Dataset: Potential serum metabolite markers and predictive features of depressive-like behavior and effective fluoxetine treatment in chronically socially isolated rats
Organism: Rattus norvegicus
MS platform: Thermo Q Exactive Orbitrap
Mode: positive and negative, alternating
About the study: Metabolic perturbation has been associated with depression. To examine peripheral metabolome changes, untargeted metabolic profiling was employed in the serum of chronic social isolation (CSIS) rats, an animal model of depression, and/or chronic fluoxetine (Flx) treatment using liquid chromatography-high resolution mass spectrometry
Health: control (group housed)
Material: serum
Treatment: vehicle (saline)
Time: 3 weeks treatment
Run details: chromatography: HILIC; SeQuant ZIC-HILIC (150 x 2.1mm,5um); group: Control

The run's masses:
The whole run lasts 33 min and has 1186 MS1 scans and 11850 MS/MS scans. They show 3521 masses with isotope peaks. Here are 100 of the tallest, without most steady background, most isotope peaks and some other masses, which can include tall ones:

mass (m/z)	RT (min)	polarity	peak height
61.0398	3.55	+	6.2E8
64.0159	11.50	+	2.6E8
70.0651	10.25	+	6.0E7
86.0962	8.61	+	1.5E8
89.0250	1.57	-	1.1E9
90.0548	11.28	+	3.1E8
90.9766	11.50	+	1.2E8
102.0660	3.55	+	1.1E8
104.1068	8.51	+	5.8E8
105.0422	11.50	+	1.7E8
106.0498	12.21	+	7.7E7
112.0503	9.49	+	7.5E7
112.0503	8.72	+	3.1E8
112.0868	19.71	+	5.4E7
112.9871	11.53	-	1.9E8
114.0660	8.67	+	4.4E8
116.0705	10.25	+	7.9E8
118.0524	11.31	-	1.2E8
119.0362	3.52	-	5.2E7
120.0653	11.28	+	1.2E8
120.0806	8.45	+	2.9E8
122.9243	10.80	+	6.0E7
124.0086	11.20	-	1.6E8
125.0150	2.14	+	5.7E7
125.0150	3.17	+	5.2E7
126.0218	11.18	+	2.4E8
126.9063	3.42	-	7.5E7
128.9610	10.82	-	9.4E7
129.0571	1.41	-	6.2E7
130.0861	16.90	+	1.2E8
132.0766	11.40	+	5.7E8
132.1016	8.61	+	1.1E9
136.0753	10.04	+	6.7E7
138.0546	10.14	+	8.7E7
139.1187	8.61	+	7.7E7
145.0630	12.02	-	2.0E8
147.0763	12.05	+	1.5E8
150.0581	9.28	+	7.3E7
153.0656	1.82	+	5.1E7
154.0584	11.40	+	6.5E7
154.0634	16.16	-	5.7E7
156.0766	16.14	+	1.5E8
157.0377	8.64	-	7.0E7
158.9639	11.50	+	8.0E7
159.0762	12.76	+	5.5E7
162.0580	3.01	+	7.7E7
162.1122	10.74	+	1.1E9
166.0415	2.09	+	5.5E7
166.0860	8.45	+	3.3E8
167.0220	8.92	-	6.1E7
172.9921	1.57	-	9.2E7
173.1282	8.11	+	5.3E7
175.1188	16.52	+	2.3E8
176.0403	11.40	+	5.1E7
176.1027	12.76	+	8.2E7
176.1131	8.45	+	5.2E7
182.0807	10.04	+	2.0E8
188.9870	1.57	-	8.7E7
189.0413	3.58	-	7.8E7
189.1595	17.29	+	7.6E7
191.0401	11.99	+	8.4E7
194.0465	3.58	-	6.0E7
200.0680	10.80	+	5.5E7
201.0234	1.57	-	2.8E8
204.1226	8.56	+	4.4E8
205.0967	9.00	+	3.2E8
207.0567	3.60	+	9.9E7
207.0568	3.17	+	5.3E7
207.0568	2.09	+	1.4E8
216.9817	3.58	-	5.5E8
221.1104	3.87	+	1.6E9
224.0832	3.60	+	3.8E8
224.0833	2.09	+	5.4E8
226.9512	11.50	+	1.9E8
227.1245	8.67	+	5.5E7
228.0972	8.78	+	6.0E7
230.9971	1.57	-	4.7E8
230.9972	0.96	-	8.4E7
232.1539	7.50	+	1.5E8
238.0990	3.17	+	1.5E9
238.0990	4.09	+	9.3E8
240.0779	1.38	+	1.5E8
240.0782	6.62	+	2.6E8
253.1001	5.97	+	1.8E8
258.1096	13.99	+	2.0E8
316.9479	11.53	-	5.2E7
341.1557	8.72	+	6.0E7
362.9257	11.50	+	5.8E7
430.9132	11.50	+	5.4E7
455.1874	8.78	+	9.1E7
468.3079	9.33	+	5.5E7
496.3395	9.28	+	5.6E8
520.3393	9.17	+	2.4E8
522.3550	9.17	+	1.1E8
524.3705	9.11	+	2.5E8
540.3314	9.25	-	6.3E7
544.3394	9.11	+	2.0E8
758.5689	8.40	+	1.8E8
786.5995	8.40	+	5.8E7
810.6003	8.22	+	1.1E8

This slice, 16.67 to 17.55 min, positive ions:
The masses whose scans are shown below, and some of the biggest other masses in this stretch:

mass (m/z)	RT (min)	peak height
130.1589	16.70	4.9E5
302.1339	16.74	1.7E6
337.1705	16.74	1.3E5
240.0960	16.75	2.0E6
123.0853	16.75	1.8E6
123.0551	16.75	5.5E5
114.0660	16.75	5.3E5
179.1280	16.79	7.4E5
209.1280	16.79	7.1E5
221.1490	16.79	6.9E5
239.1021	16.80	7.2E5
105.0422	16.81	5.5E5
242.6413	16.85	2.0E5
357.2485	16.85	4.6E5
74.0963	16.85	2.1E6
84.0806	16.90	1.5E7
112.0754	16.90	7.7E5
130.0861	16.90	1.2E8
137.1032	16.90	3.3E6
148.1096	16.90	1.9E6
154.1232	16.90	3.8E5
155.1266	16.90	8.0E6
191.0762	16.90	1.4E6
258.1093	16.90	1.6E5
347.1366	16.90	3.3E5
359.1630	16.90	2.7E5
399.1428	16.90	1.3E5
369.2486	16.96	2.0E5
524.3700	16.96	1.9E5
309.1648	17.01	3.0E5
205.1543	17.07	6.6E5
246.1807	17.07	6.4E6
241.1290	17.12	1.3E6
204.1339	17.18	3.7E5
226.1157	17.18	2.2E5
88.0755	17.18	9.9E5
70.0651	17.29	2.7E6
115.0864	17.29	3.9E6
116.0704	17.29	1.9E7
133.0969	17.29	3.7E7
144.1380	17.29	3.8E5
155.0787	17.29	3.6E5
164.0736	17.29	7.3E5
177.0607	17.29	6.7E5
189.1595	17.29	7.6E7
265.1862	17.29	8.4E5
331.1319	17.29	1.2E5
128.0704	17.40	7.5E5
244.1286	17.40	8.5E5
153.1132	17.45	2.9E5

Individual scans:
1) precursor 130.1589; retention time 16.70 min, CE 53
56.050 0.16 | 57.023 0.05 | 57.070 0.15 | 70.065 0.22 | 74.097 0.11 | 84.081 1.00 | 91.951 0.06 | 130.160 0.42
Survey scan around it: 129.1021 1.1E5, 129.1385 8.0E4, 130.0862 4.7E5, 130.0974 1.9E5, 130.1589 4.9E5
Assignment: Tentative composition C8H20N+. The spectrum may be mixed.

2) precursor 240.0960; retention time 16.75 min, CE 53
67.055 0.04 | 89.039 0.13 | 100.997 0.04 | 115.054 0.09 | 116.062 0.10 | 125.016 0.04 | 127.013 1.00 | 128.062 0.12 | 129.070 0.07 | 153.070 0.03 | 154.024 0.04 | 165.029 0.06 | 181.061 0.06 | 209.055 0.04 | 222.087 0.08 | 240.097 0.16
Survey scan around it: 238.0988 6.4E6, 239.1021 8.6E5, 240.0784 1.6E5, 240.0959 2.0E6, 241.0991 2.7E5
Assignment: Ion formula C13H17ClNO+; adduct and structure open. What was isolated is the M+2 isotope of that ion.

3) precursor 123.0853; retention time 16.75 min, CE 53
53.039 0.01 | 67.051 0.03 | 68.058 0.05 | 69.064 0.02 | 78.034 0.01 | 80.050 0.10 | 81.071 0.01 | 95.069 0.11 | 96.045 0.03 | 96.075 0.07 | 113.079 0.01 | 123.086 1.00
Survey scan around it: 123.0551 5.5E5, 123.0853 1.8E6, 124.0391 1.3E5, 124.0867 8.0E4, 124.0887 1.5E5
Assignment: Losses from the precursor: HCN to 96.075. Formula: undetermined. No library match.

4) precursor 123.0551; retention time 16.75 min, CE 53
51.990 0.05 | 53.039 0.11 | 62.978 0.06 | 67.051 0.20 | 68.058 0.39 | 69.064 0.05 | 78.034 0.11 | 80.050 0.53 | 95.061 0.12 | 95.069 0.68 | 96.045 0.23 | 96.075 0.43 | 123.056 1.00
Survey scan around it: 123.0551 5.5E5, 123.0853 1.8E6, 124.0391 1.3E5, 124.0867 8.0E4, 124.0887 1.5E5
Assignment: Ion formula C6H7N2O+; adduct and structure open. The spectrum may be mixed.

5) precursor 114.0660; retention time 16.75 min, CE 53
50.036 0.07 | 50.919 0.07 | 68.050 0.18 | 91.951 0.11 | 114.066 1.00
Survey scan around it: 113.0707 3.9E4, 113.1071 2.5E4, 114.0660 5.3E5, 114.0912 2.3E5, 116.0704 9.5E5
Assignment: Likely formula C4H7N3O ([M+H]+, ion C4H8N3O+).

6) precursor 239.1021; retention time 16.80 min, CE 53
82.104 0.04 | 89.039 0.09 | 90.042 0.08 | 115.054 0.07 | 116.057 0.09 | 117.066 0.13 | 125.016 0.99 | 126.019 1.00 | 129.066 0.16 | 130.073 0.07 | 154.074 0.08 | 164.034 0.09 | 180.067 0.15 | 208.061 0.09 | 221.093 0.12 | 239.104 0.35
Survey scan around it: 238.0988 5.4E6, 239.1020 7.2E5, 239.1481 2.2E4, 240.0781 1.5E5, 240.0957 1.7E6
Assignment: Ion formula C13H17ClNO+; adduct and structure open. What was isolated is the M+1 isotope of that ion.

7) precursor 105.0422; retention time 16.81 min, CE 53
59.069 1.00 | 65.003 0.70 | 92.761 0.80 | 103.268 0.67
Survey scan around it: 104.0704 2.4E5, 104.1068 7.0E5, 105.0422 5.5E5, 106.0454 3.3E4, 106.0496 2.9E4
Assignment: Ion formula C4H6N2Na+; adduct and structure open. This ion alone may not settle the call. Much of the strong signal is not assigned to this ion.

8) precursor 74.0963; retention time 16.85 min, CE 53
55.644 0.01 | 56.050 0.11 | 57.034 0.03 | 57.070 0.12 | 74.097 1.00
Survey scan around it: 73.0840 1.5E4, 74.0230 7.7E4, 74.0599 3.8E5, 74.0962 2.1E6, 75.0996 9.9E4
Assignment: Ion formula C4H12N+; adduct and structure open.

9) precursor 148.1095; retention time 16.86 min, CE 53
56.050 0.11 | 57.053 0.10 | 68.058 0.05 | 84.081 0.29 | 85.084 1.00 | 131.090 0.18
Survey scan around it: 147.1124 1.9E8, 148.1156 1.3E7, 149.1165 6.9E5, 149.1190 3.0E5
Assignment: Formula: undetermined. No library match. The spectrum may be mixed.

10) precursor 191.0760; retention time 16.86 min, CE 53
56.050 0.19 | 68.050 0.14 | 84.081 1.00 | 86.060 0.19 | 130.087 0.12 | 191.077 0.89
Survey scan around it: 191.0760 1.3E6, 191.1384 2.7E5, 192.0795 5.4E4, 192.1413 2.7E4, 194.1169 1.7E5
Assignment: Formula: undetermined. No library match.

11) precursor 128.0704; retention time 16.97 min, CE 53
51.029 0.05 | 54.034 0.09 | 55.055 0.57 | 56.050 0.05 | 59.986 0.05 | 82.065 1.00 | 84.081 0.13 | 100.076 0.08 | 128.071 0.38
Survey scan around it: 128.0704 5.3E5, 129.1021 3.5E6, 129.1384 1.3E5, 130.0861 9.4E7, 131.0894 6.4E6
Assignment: Ion formula C6H10NO2+; adduct and structure open.
Fragment ions: 128.071: C6H10NO2+ precursor; 100.076: C5H10NO+ (loss of CO); 84.081: C5H10N+ (loss of CO2); 82.065: C5H8N+ (loss of CH2O2); 56.050: C3H6N+ (loss of C3H4O2); 55.055: C4H7+ (loss of C2H3NO2); 54.034: C3H4N+ (loss of C3H6O2)

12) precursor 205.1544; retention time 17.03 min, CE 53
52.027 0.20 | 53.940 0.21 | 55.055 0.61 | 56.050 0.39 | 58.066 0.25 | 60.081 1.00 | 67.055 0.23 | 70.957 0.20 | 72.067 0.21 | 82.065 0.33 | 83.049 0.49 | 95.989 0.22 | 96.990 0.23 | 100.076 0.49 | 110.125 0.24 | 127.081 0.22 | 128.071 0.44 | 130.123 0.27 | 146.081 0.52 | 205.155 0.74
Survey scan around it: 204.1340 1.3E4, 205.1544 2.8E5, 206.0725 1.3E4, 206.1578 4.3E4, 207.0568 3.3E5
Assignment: Tentative composition C9H21N2O3+.
Possible structures (probability): 28% 3-Hydroxy-N6,N6,N6-trimethyl-lysine, C[N+](C)(C)CCCC(O)C(N)C(=O)O as [M]+; 22% 3-Hydroxy-N6,N6,N6-trimethyl-lysine, C[N+](C)(C)CCCC(O)C(N)C(=O)[O-] as [M+H]+; 5% [(5S)-5-amino-5-carboxy-2-hydroxypentyl]-trimethylazanium, C[N+](C)(C)CC(O)CCC(N)C(=O)O as [M]+; 45% not listed
Fragment ions: 205.155: C9H21N2O3+ precursor; 146.081: C6H12NO3+ (loss of C3H9N); 130.123: C7H16NO+ (loss of C2H5NO2); 128.071: C6H10NO2+; 100.076: C5H10NO+; 83.049: C5H7O+; 82.065: C5H8N+; 67.055: C5H7+; 60.081: C3H10N+; 58.066: C3H8N+; 56.050: C3H6N+; 55.055: C4H7+

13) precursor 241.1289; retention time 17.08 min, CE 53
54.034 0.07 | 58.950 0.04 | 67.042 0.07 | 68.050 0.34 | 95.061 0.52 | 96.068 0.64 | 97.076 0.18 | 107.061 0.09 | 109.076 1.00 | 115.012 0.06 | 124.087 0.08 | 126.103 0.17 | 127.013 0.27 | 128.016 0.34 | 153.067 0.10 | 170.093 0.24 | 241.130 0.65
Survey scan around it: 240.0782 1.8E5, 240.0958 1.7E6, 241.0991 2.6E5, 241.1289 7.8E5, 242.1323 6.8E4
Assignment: Tentative: Anserine (C10H16N4O3, [M+H]+), Cn1cncc1CC(NC(=O)CCN)C(=O)O, or a close isomer.
Fragment ions: 241.130: C10H17N4O3+ precursor; 170.093: C7H12N3O2+ (loss of C3H5NO); 153.067: C7H9N2O2+ (loss of C3H8N2O); 126.103: C6H12N3+; 124.087: C6H10N3+; 109.076: C6H9N2+; 107.061: C6H7N2+; 97.076: C5H9N2+; 95.061: C5H7N2+; 68.050: C4H6N+; 54.034: C3H4N+

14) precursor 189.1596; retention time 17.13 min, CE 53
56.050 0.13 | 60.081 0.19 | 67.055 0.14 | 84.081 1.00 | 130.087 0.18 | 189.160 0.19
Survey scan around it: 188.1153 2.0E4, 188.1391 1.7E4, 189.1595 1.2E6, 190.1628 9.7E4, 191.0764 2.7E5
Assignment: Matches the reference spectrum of Nepsilon,nepsilon,nepsilon-trimethyllysine. Formula C9H20N2O2, ion [M+H]+, structure C[N+](C)(C)CCCCC(N)C(=O)[O-].
Fragment ions: 189.160: C9H21N2O2+ precursor; 130.087: C6H12NO2+ (loss of C3H9N); 84.081: C5H10N+; 67.055: C5H7+; 60.081: C3H10N+ protonated trimethylamine; 56.050: C3H6N+

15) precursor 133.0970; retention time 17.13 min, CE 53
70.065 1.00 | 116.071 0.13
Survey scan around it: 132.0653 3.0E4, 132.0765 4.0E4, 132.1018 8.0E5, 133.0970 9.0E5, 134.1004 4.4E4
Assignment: Likely Ornithine, NCCCC(N)C(=O)O (C5H12N2O2, [M+H]+). Class: Carboxylic acids and derivatives.
Possible structures for C5H12N2O2 [M+H]+ (probability): 83% Ornithine, NCCCC(N)C(=O)O; 17% not listed
Fragment ions: 116.071: C5H10NO2+ (loss of NH3); 70.065: C4H8N+ (loss of CH5NO2)

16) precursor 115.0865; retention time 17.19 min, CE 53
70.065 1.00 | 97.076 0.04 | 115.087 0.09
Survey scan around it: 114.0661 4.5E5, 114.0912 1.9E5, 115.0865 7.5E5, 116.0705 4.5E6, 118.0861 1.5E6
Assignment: Ion formula C5H11N2O+; adduct and structure open.
Possible structures (probability): 31% 3-aminopiperidin-2-one, NC1CCCNC1=O as [M+H]+; 28% Ornithine, NCCCC(N)C(=O)O as [M+H-H2O]+; 7% prolinamide, NC(=O)C1CCCN1 as [M+H]+; 34% not listed
Fragment ions: 115.087: C5H11N2O+ precursor; 97.076: C5H9N2+ (loss of H2O); 70.065: C4H8N+ (loss of CH3NO)

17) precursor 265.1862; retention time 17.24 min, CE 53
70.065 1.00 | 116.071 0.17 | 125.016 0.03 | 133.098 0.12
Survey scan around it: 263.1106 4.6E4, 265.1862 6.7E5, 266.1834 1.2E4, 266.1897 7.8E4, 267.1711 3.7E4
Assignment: Comes out with scan 15, and together they fit one molecule, C5H12N2O2, as [M+H]+ there and [2M+H]+ here. The ion is then C10H25N4O4+.
Fragment ions: 133.098: C5H13N2O2+; 116.071: C5H10NO2+; 70.065: C4H8N+

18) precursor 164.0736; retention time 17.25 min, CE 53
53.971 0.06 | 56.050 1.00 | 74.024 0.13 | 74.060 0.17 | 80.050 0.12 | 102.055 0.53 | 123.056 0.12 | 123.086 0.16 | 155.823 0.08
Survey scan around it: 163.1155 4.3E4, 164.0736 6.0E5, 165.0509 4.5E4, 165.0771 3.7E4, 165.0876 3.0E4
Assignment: S-methylmethionine, C[S+](C)CCC(N)C(=O)O; C6H14NO2S, [M]+. No standard was run. Class: Carboxylic acids and derivatives.
Possible structures for C6H14NO2S [M]+ (probability): 92% S-methylmethionine, C[S+](C)CCC(N)C(=O)O; 8% not listed
Fragment ions: 102.055: C4H8NO2+ (piece *CCC(N)C(=O)O); 80.050: C5H6N+; 74.060: C3H8NO+ (loss of C3H6OS); 74.024: C2H4NO2+ (loss of C4H10S); 56.050: C3H6N+

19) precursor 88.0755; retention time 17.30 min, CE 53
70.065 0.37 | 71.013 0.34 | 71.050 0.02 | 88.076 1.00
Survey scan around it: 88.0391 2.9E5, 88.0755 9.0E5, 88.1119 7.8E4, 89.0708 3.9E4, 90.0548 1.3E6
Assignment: Likely formula C4H9NO ([M+H]+, ion C4H10NO+).
Possible structures for C4H9NO [M+H]+ (probability): 17% 2-(1-Aziridinyl)ethanol, OCCN1CC1; 6% pyrrolidin-3-ol, OC1CCNC1; 5% 3-aminobutan-2-one, CC(=O)C(C)N; 72% not listed
Fragment ions: 88.076: C4H10NO+ precursor; 71.050: C4H7O+ (loss of NH3); 70.065: C4H8N+ (loss of H2O)

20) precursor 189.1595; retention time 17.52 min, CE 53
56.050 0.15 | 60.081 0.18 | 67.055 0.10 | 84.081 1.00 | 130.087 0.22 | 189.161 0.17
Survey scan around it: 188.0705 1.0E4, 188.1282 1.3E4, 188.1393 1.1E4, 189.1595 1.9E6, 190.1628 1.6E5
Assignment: [M+H]+ of Nepsilon,nepsilon,nepsilon-trimethyllysine (C9H20N2O2); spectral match. C[N+](C)(C)CCCCC(N)C(=O)[O-]. Compound class: Organic acids and derivatives > Carboxylic acids and derivatives.
Fragment ions: 189.161: C9H21N2O2+ precursor; 130.087: C6H12NO2+ (loss of C3H9N); 84.081: C5H10N+; 67.055: C5H7+; 60.081: C3H10N+ protonated trimethylamine; 56.050: C3H6N+

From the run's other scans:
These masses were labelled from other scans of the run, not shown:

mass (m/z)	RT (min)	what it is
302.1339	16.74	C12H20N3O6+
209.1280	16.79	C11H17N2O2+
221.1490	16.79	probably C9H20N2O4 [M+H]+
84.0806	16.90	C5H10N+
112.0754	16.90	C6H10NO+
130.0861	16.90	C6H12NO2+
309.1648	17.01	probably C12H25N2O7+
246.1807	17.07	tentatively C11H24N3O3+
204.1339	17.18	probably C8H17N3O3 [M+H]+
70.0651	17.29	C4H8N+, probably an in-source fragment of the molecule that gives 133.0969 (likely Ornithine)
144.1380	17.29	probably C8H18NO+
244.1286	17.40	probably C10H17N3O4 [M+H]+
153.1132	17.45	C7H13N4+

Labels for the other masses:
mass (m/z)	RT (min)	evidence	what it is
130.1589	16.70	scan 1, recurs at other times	tentatively C8H20N+ (the spectrum may be mixed) (perhaps background, or a peak's tail)
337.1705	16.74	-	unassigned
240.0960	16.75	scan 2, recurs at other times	perhaps an isotope peak of C13H17ClNO+ (perhaps background, or a peak's tail)
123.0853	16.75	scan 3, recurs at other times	unassigned (perhaps background, or a peak's tail)
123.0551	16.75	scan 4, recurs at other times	probably C6H7N2O+ (the spectrum may be mixed) (perhaps background, or a peak's tail)
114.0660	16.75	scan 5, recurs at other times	probably C4H7N3O [M+H]+ (perhaps background, or a peak's tail)
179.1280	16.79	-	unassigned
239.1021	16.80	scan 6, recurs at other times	perhaps an isotope peak of C13H17ClNO+ (perhaps background, or a peak's tail)
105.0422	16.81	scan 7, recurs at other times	probably C4H6N2Na+ (the spectrum may be mixed) (perhaps background, or a peak's tail)
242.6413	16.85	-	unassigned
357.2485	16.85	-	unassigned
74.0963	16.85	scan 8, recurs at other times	probably C4H12N+ (perhaps background, or a peak's tail)
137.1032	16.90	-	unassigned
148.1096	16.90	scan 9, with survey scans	probably an isotope peak of 147.1125
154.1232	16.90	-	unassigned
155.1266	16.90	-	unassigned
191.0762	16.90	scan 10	unassigned
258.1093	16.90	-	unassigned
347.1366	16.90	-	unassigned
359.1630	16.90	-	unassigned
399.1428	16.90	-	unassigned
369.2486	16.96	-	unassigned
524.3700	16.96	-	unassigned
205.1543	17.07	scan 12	tentatively C9H21N2O3+
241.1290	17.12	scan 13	tentatively Anserine or an isomer, C10H16N4O3 [M+H]+
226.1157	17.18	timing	probably [M+Na]+ of the molecule that gives 204.1339 (C8H17N3O3)
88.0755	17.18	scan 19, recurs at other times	probably C4H9NO [M+H]+ (perhaps background, or a peak's tail)
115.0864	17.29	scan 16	C5H11N2O+
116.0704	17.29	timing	probably [M+H-NH3]+ of the molecule that gives 133.0969 (likely Ornithine)
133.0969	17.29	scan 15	likely Ornithine, C5H12N2O2 [M+H]+
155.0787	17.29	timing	probably [M+Na]+ of the molecule that gives 133.0969 (likely Ornithine)
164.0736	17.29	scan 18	S-methylmethionine, C6H14NO2S [M]+
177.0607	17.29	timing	probably [M+2Na-H]+ of the molecule that gives 133.0969 (likely Ornithine)
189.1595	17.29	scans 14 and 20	putatively Nepsilon,nepsilon,nepsilon-trimethyllysine, C9H20N2O2 [M+H]+
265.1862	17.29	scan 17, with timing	probably [2M+H]+ of the molecule that gives 133.0969 (likely Ornithine)
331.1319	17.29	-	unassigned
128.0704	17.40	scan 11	C6H10NO2+

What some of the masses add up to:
- At 17.18 min, 2 masses probably come from one molecule, C8H17N3O3: 204.1339 [M+H]+ and 226.1157 [M+Na]+.
- At 17.29 min, 6 masses probably come from one molecule, likely Ornithine (C5H12N2O2): 133.0969 [M+H]+, 155.0787 [M+Na]+, 177.0607 [M+2Na-H]+, 265.1862 [2M+H]+, 116.0704 [M+H-NH3]+ and 70.0651 fragment.